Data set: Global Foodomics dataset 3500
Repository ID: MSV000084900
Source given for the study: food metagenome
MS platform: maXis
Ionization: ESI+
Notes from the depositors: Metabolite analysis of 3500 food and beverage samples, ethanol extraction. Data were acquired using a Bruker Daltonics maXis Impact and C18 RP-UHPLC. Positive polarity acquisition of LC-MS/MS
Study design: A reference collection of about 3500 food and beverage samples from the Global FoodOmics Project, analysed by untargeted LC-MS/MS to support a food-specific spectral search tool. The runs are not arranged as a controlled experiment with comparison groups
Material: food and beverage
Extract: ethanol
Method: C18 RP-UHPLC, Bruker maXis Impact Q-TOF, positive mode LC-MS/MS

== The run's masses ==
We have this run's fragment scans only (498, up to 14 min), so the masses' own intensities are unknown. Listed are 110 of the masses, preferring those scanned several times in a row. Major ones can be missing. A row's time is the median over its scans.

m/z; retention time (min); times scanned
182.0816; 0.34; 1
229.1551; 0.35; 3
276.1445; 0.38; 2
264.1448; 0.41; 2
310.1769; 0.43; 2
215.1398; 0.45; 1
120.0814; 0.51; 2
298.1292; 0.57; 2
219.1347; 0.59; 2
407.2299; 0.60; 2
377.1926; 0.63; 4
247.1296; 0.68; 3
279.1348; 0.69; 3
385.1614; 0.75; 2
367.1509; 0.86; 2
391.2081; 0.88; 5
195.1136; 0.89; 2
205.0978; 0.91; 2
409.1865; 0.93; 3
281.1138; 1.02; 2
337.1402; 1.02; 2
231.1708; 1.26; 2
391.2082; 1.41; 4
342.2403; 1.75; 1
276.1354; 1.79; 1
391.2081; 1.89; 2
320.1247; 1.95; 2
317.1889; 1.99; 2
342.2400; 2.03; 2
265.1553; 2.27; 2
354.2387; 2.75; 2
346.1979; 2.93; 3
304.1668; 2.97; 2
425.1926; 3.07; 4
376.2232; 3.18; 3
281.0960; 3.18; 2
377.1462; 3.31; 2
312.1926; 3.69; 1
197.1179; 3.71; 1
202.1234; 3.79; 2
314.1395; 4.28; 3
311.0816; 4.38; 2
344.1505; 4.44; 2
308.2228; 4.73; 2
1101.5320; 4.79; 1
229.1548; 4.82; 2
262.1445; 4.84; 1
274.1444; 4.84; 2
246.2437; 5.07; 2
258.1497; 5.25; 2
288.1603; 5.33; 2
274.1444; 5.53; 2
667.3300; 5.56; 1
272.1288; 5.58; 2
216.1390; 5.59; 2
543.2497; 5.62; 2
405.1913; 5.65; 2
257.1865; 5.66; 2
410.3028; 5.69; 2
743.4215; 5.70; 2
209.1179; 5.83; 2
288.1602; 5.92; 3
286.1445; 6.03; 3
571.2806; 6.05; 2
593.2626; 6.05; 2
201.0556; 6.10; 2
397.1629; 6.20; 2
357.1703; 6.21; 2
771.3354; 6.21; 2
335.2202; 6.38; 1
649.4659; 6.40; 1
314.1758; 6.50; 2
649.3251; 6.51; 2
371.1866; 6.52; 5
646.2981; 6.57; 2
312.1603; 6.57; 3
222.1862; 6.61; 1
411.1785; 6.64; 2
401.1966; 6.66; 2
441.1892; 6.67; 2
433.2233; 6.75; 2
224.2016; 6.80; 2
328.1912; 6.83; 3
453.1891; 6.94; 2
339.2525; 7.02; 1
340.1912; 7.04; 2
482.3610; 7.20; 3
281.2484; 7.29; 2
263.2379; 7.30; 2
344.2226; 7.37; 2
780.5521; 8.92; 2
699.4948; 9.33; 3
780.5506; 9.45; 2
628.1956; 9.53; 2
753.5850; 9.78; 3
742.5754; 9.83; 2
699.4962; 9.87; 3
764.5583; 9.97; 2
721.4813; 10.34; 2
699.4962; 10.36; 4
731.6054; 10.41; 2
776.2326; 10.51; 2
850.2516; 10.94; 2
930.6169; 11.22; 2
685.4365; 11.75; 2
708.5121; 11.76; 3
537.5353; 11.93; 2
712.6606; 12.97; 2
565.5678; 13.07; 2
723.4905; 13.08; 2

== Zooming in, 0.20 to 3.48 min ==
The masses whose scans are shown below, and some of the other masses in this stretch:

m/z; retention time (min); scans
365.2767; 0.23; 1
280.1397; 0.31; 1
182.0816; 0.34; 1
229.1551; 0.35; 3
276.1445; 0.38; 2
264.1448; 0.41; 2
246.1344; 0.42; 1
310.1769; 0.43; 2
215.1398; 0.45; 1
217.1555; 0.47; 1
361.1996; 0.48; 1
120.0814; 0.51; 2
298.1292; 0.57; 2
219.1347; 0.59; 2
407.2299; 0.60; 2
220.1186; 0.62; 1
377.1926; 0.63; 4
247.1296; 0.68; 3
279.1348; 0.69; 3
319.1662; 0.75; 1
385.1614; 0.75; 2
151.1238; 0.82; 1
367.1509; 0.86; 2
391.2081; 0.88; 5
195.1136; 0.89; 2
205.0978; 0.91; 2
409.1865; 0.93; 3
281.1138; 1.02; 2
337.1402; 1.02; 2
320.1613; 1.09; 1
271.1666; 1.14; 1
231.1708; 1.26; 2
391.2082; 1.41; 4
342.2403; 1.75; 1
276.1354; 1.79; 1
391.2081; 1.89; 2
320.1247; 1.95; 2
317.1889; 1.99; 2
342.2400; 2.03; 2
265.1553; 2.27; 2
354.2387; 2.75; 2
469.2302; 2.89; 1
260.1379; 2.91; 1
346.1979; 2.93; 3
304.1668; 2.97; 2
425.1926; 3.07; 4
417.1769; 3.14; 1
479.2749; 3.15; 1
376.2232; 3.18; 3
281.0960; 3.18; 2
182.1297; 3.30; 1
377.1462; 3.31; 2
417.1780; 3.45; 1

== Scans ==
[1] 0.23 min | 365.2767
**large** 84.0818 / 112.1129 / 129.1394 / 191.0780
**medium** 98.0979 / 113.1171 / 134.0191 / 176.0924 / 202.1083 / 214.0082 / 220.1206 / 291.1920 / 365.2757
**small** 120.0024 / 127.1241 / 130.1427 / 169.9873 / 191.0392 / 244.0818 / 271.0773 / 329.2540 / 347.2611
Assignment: By mass alone: 129.1394 C7H17N2+, 112.1129 C7H14N+. No confident formula. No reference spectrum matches.

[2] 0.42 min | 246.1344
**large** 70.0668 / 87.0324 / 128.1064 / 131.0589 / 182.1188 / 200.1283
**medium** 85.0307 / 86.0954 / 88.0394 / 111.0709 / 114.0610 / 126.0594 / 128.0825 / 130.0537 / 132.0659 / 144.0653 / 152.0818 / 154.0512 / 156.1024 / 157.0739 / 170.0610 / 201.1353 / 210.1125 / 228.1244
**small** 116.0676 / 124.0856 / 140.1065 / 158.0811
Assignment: The ion is C11H20NO5+. Likely class: Carboxylic acids and derivatives.
Structure candidates for C11H19NO5 [M+H]+, most likely first:
CC(C)CC(C(=O)O)N1CC(O)CC1C(=O)O: 11%
none of these: 89%
Peaks:
m/z 88.0394 C3H6NO2+ (loss of C8H14O3)
m/z 132.0659 C5H10NO3+ (loss of C6H10O2)
m/z 144.0653 C6H10NO3+ (loss of C5H10O2)
m/z 156.1024 C8H14NO2+ (loss of C3H6O3)
m/z 158.0811 C7H12NO3+ (loss of C4H8O2)
m/z 182.1188 C10H16NO2+ (loss of CH2O2 + H2O)
m/z 200.1283 C10H18NO3+ (loss of CH2O2)
m/z 210.1125 C11H16NO3+ (loss of 2 H2O)
m/z 228.1244 C11H18NO4+ (loss of H2O)

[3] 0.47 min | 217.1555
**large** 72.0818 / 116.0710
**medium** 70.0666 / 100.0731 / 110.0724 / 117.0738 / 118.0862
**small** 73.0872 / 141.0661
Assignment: Likely formula C10H20N2O3 ([M+H]+, ion C10H21N2O3+).
Structure candidates for C10H20N2O3 [M+H]+, most likely first:
Valylvaline, CC(C)C(N)C(=O)NC(C(=O)O)C(C)C: 16%
none of these: 84%
Peaks:
m/z 72.0818 C4H10N+ (loss of C6H11NO3)
m/z 116.0710 C5H10NO2+ (loss of C5H11NO)
m/z 118.0862 C5H12NO2+ (loss of C5H9NO)

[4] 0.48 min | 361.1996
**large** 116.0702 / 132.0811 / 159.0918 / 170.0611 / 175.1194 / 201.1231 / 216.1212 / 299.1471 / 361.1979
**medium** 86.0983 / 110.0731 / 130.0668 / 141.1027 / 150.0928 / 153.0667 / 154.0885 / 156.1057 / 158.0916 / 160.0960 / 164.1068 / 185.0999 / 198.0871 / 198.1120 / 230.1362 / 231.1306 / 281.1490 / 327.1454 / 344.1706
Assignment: Tentatively tryptophylarginine, NC(N)=NCCCC(NC(=O)C(N)Cc1c[nH]c2ccccc12)C(=O)O or a related isomer (C17H24N6O3, [M+H]+).
Peaks:
m/z 116.0702 C5H10NO2+
m/z 132.0811 C9H10N+
m/z 141.1027 C7H13N2O+
m/z 150.0928 C9H12NO+
m/z 153.0667 C7H9N2O2+
m/z 159.0918 C10H11N2+
m/z 164.1068 C10H14NO+ (loss of C7H11N5O2)
m/z 170.0611 C11H8NO+ (loss of C6H17N5O2)
m/z 175.1194 C6H15N4O2+ (loss of C11H10N2O)
m/z 198.1120 C8H14N4O2+•
m/z 281.1490 C12H19N5O3+•
m/z 361.1979 precursor

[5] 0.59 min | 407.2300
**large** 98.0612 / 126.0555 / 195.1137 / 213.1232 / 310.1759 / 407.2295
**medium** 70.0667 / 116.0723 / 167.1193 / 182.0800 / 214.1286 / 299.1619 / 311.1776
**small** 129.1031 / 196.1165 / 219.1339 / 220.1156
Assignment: Likely formula C20H30N4O5 ([M+H]+, ion C20H31N4O5+).

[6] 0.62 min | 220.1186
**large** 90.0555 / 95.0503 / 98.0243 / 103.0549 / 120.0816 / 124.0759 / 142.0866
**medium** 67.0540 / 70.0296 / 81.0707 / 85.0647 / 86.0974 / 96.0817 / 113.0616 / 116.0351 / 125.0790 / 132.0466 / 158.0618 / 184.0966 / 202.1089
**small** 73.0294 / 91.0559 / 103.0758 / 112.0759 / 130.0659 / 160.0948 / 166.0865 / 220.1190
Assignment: The ion is C9H18NO5+.
Peaks:
m/z 67.0540 C5H7+ (loss of C4H11NO5)
m/z 70.0296 C3H4NO+ (loss of C6H14O4)
m/z 73.0294 C3H5O2+ (loss of C6H13NO3)
m/z 81.0707 C6H9+ (loss of C3H9NO5)
m/z 85.0647 C5H9O+ (loss of C4H9NO4)
m/z 86.0974 C5H12N+ (loss of C4H6O5)
m/z 90.0555 C3H8NO2+ (loss of C6H10O3)
m/z 95.0503 C6H7O+
m/z 96.0817 C6H10N+ (loss of C3H8O5)
m/z 98.0243 C4H4NO2+
m/z 103.0549 C8H7+
m/z 116.0351 C4H6NO3+ (loss of C5H12O2)
m/z 120.0816 C8H10N+
m/z 124.0759 C7H10NO+
m/z 130.0659 C9H8N+
m/z 142.0866 C7H12NO2+ (loss of C2H6O3)
m/z 184.0966 C9H14NO3+ (loss of 2 H2O)
m/z 202.1089 C9H16NO4+ (loss of H2O)
m/z 220.1190 precursor

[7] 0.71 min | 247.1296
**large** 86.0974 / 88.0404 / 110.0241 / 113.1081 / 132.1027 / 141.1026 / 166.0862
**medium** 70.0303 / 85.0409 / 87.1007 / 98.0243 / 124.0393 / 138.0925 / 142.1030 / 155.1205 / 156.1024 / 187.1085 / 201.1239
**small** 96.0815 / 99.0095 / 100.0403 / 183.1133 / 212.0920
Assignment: The ion is C10H19N2O5+. Likely class: Carboxylic acids and derivatives.
Peaks:
m/z 85.0409 C3H5N2O+ (loss of C7H14O4)
m/z 86.0974 C5H12N+ (loss of C5H7NO5)
m/z 88.0404 C3H6NO2+ (loss of C7H13NO3)
m/z 96.0815 C6H10N+ (loss of C4H9NO5)
m/z 98.0243 C4H4NO2+ (loss of C6H15NO3)
m/z 110.0241 C5H4NO2+
m/z 113.1081 C6H13N2+ (loss of C4H6O5)
m/z 124.0393 C6H6NO2+
m/z 132.1027 C6H14NO2+ (loss of C4H5NO3)
m/z 138.0925 C8H12NO+ (loss of C2H7NO4)
m/z 141.1026 C7H13N2O+ (loss of C3H6O4)
m/z 156.1024 C8H14NO2+ (loss of C2H5NO3)
m/z 166.0862 C9H12NO2+
m/z 187.1085 C8H15N2O3+ (loss of C2H4O2)
m/z 201.1239 C9H17N2O3+ (loss of CH2O2)
m/z 212.0920 C10H14NO4+ (loss of H2O + NH3)

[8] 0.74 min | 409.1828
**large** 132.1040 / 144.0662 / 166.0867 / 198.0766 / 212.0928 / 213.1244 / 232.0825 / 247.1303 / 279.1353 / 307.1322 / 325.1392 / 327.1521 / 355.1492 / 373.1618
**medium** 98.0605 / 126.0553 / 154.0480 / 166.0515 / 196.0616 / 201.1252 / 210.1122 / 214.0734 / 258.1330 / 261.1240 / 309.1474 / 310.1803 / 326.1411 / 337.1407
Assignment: Likely formula C16H28N2O10 ([M+H]+, ion C16H29N2O10+).
Structure candidates for C16H28N2O10 [M+H]+, most likely first:
N-(1-deoxyfructos-1-yl)-isoleucyl-aspartate, CCC(C)C(NCC1(O)OCC(O)C(O)C1O)C(=O)NC(CC(=O)O)C(=O)O: 11%
CC(C)CC(NC(=O)C(CC(=O)O)NCC(=O)C(O)C(O)C(O)CO)C(=O)O (in silico): 7%
none of these: 82%
Peaks:
m/z 98.0605 C5H8NO+
m/z 126.0553 C6H8NO2+
m/z 144.0662 C6H10NO3+
m/z 166.0515 C8H8NO3+
m/z 166.0867 C9H12NO2+
m/z 196.0616 C9H10NO4+
m/z 198.0766 C9H12NO4+
m/z 212.0928 C10H14NO4+ (loss of C6H15NO6)
m/z 213.1244 C10H17N2O3+ (loss of C6H12O7)
m/z 232.0825 C9H14NO6+ (loss of C7H15NO4)
m/z 247.1303 C10H19N2O5+ (loss of C6H10O5)
m/z 261.1240 C14H17N2O3+
m/z 279.1353 C14H19N2O4+
m/z 337.1407 C16H21N2O6+
m/z 373.1618 C16H25N2O8+ (loss of 2 H2O)

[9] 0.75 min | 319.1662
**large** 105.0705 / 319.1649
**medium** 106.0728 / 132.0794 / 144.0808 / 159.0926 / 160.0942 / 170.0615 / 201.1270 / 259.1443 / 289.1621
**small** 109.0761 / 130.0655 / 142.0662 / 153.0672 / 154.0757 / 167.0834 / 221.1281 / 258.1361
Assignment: Tentative composition C17H23N2O4+.
Peaks:
m/z 105.0705 C8H9+
m/z 130.0655 C9H8N+ (loss of C8H15NO4)
m/z 142.0662 C10H8N+ (loss of C7H15NO4)
m/z 144.0808 C10H10N+ (loss of C7H13NO4)
m/z 153.0672 C7H9N2O2+ (loss of C10H14O2)
m/z 159.0926 C10H11N2+ (loss of C7H12O4)
m/z 170.0615 C11H8NO+ (loss of C6H15NO3)
m/z 259.1443 C15H19N2O2+ (loss of C2H4O2)
m/z 319.1649 precursor

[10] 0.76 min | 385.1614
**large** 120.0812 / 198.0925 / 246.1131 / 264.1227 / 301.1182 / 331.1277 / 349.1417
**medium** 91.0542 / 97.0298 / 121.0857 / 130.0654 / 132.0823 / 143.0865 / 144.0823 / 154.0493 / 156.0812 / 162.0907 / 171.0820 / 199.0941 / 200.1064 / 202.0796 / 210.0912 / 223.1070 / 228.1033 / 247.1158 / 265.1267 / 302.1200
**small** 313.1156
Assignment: Likely formula C17H24N2O8 ([M+H]+, ion C17H25N2O8+).
Structure candidates for C17H24N2O8 [M+H]+, most likely first:
O=C(O)CNC(=O)C(Cc1ccccc1)NCC(=O)C(O)C(O)C(O)CO (in silico): 9%
O=C(O)CNC(=O)C(Cc1ccccc1)NCC1(O)OC(CO)C(O)C1O (in silico): 6%
none of these: 85%
Peaks:
m/z 91.0542 C7H7+
m/z 97.0298 C5H5O2+
m/z 120.0812 C8H10N+
m/z 130.0654 C9H8N+
m/z 143.0865 C11H11+
m/z 144.0823 C10H10N+
m/z 156.0812 C11H10N+
m/z 171.0820 C12H11O+
m/z 198.0925 C13H12NO+
m/z 210.0912 C14H12NO+
m/z 228.1033 C14H14NO2+
m/z 246.1131 C14H16NO3+ (loss of C3H9NO5)
m/z 331.1277 C14H21NO8+•
m/z 349.1417 C17H21N2O6+ (loss of 2 H2O)

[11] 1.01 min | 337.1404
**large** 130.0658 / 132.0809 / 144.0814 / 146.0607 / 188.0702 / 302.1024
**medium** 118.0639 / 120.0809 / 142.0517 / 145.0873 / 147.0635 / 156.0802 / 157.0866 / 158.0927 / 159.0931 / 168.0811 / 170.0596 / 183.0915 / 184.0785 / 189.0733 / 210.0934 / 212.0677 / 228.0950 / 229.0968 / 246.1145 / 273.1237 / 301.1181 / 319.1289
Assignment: Likely formula C16H20N2O6 ([M+H]+, ion C16H21N2O6+).
Structure candidates for C16H20N2O6 [M+H]+, most likely first:
NC(Cc1cn(C2OCC(O)C(O)C2O)c2ccccc12)C(=O)O: 11%
NC(Cc1cn(C2OC(CO)C(O)C2O)c2ccccc12)C(=O)O (in silico): 9%
O=C(O)C1Cc2c([nH]c3ccccc23)C(C(O)C(O)C(O)CO)N1: 8%
NC(Cc1c(C2OCC(O)C(O)C2O)[nH]c2ccccc12)C(=O)O: 7%
none of these: 65%
Peaks:
m/z 120.0809 C8H10N+
m/z 130.0658 C9H8N+
m/z 132.0809 C9H10N+
m/z 144.0814 C10H10N+ (loss of C6H11NO6)
m/z 146.0607 C9H8NO+ (loss of C7H13NO5)
m/z 157.0866 C8H13O3+ (loss of C8H8N2O3)
m/z 159.0931 C10H11N2+ (loss of C6H10O6)
m/z 168.0811 C12H10N+ (loss of C4H11NO6)
m/z 183.0915 C12H11N2+ (loss of C4H10O6)
m/z 273.1237 C15H17N2O3+ (loss of CH2O2 + H2O)
m/z 302.1024 C16H16NO5+ (loss of H2O + NH3)
m/z 319.1289 C16H19N2O5+ (loss of H2O)

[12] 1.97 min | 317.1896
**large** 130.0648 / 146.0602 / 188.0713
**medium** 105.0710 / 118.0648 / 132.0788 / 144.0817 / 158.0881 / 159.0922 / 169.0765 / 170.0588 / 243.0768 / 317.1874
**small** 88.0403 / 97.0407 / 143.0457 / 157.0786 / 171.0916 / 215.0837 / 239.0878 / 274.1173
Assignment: No confident formula. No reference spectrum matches.

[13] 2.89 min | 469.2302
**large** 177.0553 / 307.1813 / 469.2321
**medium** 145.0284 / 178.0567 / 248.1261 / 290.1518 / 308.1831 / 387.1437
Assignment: Likely formula C21H32N4O8 ([M+H]+, ion C21H33N4O8+).
Peaks:
m/z 145.0284 C9H5O2+
m/z 177.0553 C10H9O3+
m/z 290.1518 C15H20N3O3+ (loss of C6H13NO5)
m/z 307.1813 C20H23N2O+
m/z 469.2321 precursor

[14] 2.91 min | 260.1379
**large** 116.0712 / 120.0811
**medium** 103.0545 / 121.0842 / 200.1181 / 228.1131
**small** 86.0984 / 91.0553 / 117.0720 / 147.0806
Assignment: By mass alone: 120.0811 C8H10N+, 116.0712 C5H10NO2+, 103.0545 C8H7+. Commonly read as 120.0811 (phenylalanine immonium), though other structures fit. No confident formula. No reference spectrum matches.

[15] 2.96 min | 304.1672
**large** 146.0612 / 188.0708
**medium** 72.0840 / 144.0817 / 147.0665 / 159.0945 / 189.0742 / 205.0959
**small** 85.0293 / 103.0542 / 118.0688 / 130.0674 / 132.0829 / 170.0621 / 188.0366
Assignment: Tentatively tryptophylvaline, CC(C)C(NC(=O)C(N)Cc1c[nH]c2ccccc12)C(=O)O or a related isomer (C16H21N3O3, [M+H]+). Likely class: Carboxylic acids and derivatives. A better scan would help confirm this.
Peaks:
m/z 85.0293 C4H5O2+
m/z 103.0542 C8H7+
m/z 144.0817 C10H10N+ (loss of C6H12N2O3)
m/z 146.0612 C9H8NO+ (loss of C7H14N2O2)
m/z 188.0708 C11H10NO2+ (loss of C5H12N2O)

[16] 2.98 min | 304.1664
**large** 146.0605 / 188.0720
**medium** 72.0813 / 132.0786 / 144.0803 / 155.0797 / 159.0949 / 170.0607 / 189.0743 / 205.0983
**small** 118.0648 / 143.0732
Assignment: Level 3: C16H21N3O3 | [M+H]+ | Val-trp or isomer | CC(C)C(N)C(=O)NC(Cc1c[nH]c2ccccc12)C(=O)O.
Peaks:
m/z 72.0813 C4H10N+
m/z 146.0605 C9H8NO+ (loss of C7H14N2O2)
m/z 170.0607 C11H8NO+ (loss of C5H14N2O2)
m/z 188.0720 C11H10NO2+ (loss of C5H12N2O)
m/z 205.0983 C11H13N2O2+ (loss of C5H9NO)

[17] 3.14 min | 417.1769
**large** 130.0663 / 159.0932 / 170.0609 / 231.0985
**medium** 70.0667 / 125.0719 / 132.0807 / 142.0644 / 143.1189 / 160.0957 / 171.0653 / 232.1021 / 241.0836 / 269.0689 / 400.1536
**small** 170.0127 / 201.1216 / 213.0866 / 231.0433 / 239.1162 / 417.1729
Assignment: Likely NC(Cc1c[nH]c2ccccc12)C(=O)N1CCCC1C(=O)NC(CC(=O)O)C(=O)O or a close isomer (C20H24N4O6, [M+H]+). Likely class: Carboxylic acids and derivatives.
Peaks:
m/z 125.0719 C6H9N2O+
m/z 130.0663 C9H8N+
m/z 132.0807 C9H10N+
m/z 143.1189 C7H15N2O+
m/z 159.0932 C10H11N2+
m/z 170.0609 C11H8NO+
m/z 231.0985 C9H15N2O5+ (loss of C11H10N2O)
m/z 241.0836 C10H13N2O5+ (loss of C10H12N2O)
m/z 269.0689 C13H9N4O3+ (loss of C7H16O3)

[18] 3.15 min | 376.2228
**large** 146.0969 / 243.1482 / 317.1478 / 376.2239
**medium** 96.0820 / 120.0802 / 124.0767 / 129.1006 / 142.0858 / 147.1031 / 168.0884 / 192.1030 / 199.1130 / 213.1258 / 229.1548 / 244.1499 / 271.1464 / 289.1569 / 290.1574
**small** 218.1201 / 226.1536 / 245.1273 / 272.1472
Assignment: By mass alone: 168.0884 C6H10N5O+, 146.0969 C10H12N+, 124.0767 C7H10NO+. No confident formula. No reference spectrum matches.

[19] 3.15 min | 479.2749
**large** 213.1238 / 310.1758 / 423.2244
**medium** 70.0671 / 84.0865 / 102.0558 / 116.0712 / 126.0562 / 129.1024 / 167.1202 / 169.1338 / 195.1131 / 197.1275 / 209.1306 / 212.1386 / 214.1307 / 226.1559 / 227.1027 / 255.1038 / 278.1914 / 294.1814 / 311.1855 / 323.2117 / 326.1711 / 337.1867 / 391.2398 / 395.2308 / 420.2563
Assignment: By mass alone: 129.1024 C6H13N2O+, 116.0712 C5H10NO2+, 102.0558 C4H8NO2+. No confident formula. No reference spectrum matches.

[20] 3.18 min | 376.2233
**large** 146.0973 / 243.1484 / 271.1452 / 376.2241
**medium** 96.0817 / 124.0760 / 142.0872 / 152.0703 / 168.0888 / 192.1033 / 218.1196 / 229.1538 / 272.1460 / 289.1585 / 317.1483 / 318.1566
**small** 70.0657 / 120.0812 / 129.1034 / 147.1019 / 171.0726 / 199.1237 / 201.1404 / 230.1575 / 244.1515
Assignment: By mass alone: 168.0888 C6H10N5O+, 146.0973 C10H12N+, 142.0872 C7H12NO2+, 124.0760 C7H10NO+, 120.0812 C8H10N+, 96.0817 C6H10N+, 70.0657 C4H8N+. Commonly read as 120.0812 (phenylalanine immonium), though other structures fit. No confident formula. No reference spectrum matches.

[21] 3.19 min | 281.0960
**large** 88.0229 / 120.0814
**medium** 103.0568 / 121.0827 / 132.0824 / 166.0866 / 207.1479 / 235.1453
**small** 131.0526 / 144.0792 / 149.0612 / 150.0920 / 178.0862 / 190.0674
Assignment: Likely 3-phenyl-2-(1,3-thiazolidine-4-carbonylamino)propanoic acid, O=C(O)C(Cc1ccccc1)NC(=O)C1CSCN1 or a close isomer (C13H16N2O3S, [M+H]+). Likely class: Carboxylic acids and derivatives.
Peaks:
m/z 120.0814 C8H10N+ (loss of C5H7NO3S)
m/z 131.0526 C6H11OS+ (loss of C7H6N2O2)
m/z 150.0920 C9H12NO+ (loss of C4H5NO2S)
m/z 166.0866 C9H12NO2+ (loss of C4H5NOS)

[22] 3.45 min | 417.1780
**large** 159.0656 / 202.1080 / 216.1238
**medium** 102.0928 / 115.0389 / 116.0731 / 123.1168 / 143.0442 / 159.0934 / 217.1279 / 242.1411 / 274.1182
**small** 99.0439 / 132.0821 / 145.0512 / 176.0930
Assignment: Tentative composition C20H25N4O6+.
Peaks:
m/z 115.0389 C5H7O3+
m/z 123.1168 C9H15+
m/z 132.0821 C9H10N+
m/z 145.0512 C7H5N4+
m/z 159.0656 C7H11O4+
m/z 202.1080 C9H16NO4+
m/z 216.1238 C10H18NO4+

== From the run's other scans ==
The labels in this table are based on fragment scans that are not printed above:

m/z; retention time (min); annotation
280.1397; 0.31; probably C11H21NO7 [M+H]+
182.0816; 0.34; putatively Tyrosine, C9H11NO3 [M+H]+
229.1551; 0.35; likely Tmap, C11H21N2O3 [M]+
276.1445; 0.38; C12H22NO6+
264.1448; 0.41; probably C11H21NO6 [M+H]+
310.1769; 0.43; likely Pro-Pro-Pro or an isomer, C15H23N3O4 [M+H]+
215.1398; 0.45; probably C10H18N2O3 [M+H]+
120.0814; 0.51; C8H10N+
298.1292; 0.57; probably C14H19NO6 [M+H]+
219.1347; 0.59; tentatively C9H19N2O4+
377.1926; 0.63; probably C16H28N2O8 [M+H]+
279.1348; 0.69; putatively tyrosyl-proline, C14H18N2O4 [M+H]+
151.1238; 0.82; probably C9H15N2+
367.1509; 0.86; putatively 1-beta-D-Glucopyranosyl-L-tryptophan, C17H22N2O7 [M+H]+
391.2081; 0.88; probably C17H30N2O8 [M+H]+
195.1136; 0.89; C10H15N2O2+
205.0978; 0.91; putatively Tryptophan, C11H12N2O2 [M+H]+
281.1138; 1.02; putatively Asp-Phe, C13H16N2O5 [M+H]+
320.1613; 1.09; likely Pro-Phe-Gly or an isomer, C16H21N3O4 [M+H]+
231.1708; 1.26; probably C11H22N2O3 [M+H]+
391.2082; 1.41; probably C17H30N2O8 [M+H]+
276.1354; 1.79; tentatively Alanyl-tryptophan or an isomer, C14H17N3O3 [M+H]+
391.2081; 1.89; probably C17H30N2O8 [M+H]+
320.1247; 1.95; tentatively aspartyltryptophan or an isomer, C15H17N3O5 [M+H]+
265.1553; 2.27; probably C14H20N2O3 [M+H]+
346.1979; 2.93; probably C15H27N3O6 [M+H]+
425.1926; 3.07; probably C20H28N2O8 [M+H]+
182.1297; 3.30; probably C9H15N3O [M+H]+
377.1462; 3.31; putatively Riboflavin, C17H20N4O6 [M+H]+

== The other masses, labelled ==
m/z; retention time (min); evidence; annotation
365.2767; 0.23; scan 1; unknown
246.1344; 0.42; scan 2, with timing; probably [M+H-H2O]+ of the molecule that gives 264.1448 (C11H21NO6)
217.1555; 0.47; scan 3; probably C10H20N2O3 [M+H]+
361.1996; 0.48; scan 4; tentatively tryptophylarginine or an isomer, C17H24N6O3 [M+H]+
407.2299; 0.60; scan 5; probably C20H30N4O5 [M+H]+
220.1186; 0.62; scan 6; C9H18NO5+
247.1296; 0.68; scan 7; C10H19N2O5+
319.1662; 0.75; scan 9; tentatively C17H23N2O4+
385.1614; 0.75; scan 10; probably C17H24N2O8 [M+H]+
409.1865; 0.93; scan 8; probably C16H28N2O10 [M+H]+
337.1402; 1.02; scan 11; probably C16H20N2O6 [M+H]+
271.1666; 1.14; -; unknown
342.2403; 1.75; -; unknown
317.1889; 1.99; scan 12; unknown
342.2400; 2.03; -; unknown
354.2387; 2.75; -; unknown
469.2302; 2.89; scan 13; probably C21H32N4O8 [M+H]+
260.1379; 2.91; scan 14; unknown
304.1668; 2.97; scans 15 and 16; tentatively tryptophylvaline or an isomer, C16H21N3O3 [M+H]+
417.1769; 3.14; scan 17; likely NC(Cc1c[nH]c2ccccc12)C(=O)N1CCCC1C(=O)NC(CC(=O)O)C(=O)O or an isomer, C20H24N4O6 [M+H]+
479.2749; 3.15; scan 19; unknown
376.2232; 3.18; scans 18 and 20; unknown
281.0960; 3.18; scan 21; likely 3-phenyl-2-(1,3-thiazolidine-4-carbonylamino)propanoic acid or an isomer, C13H16N2O3S [M+H]+
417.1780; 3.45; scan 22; tentatively C20H25N4O6+

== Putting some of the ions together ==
- At 0.41 min, 2 masses probably come from one molecule, C11H21NO6: 264.1448 [M+H]+ and 246.1344 [M+H-H2O]+.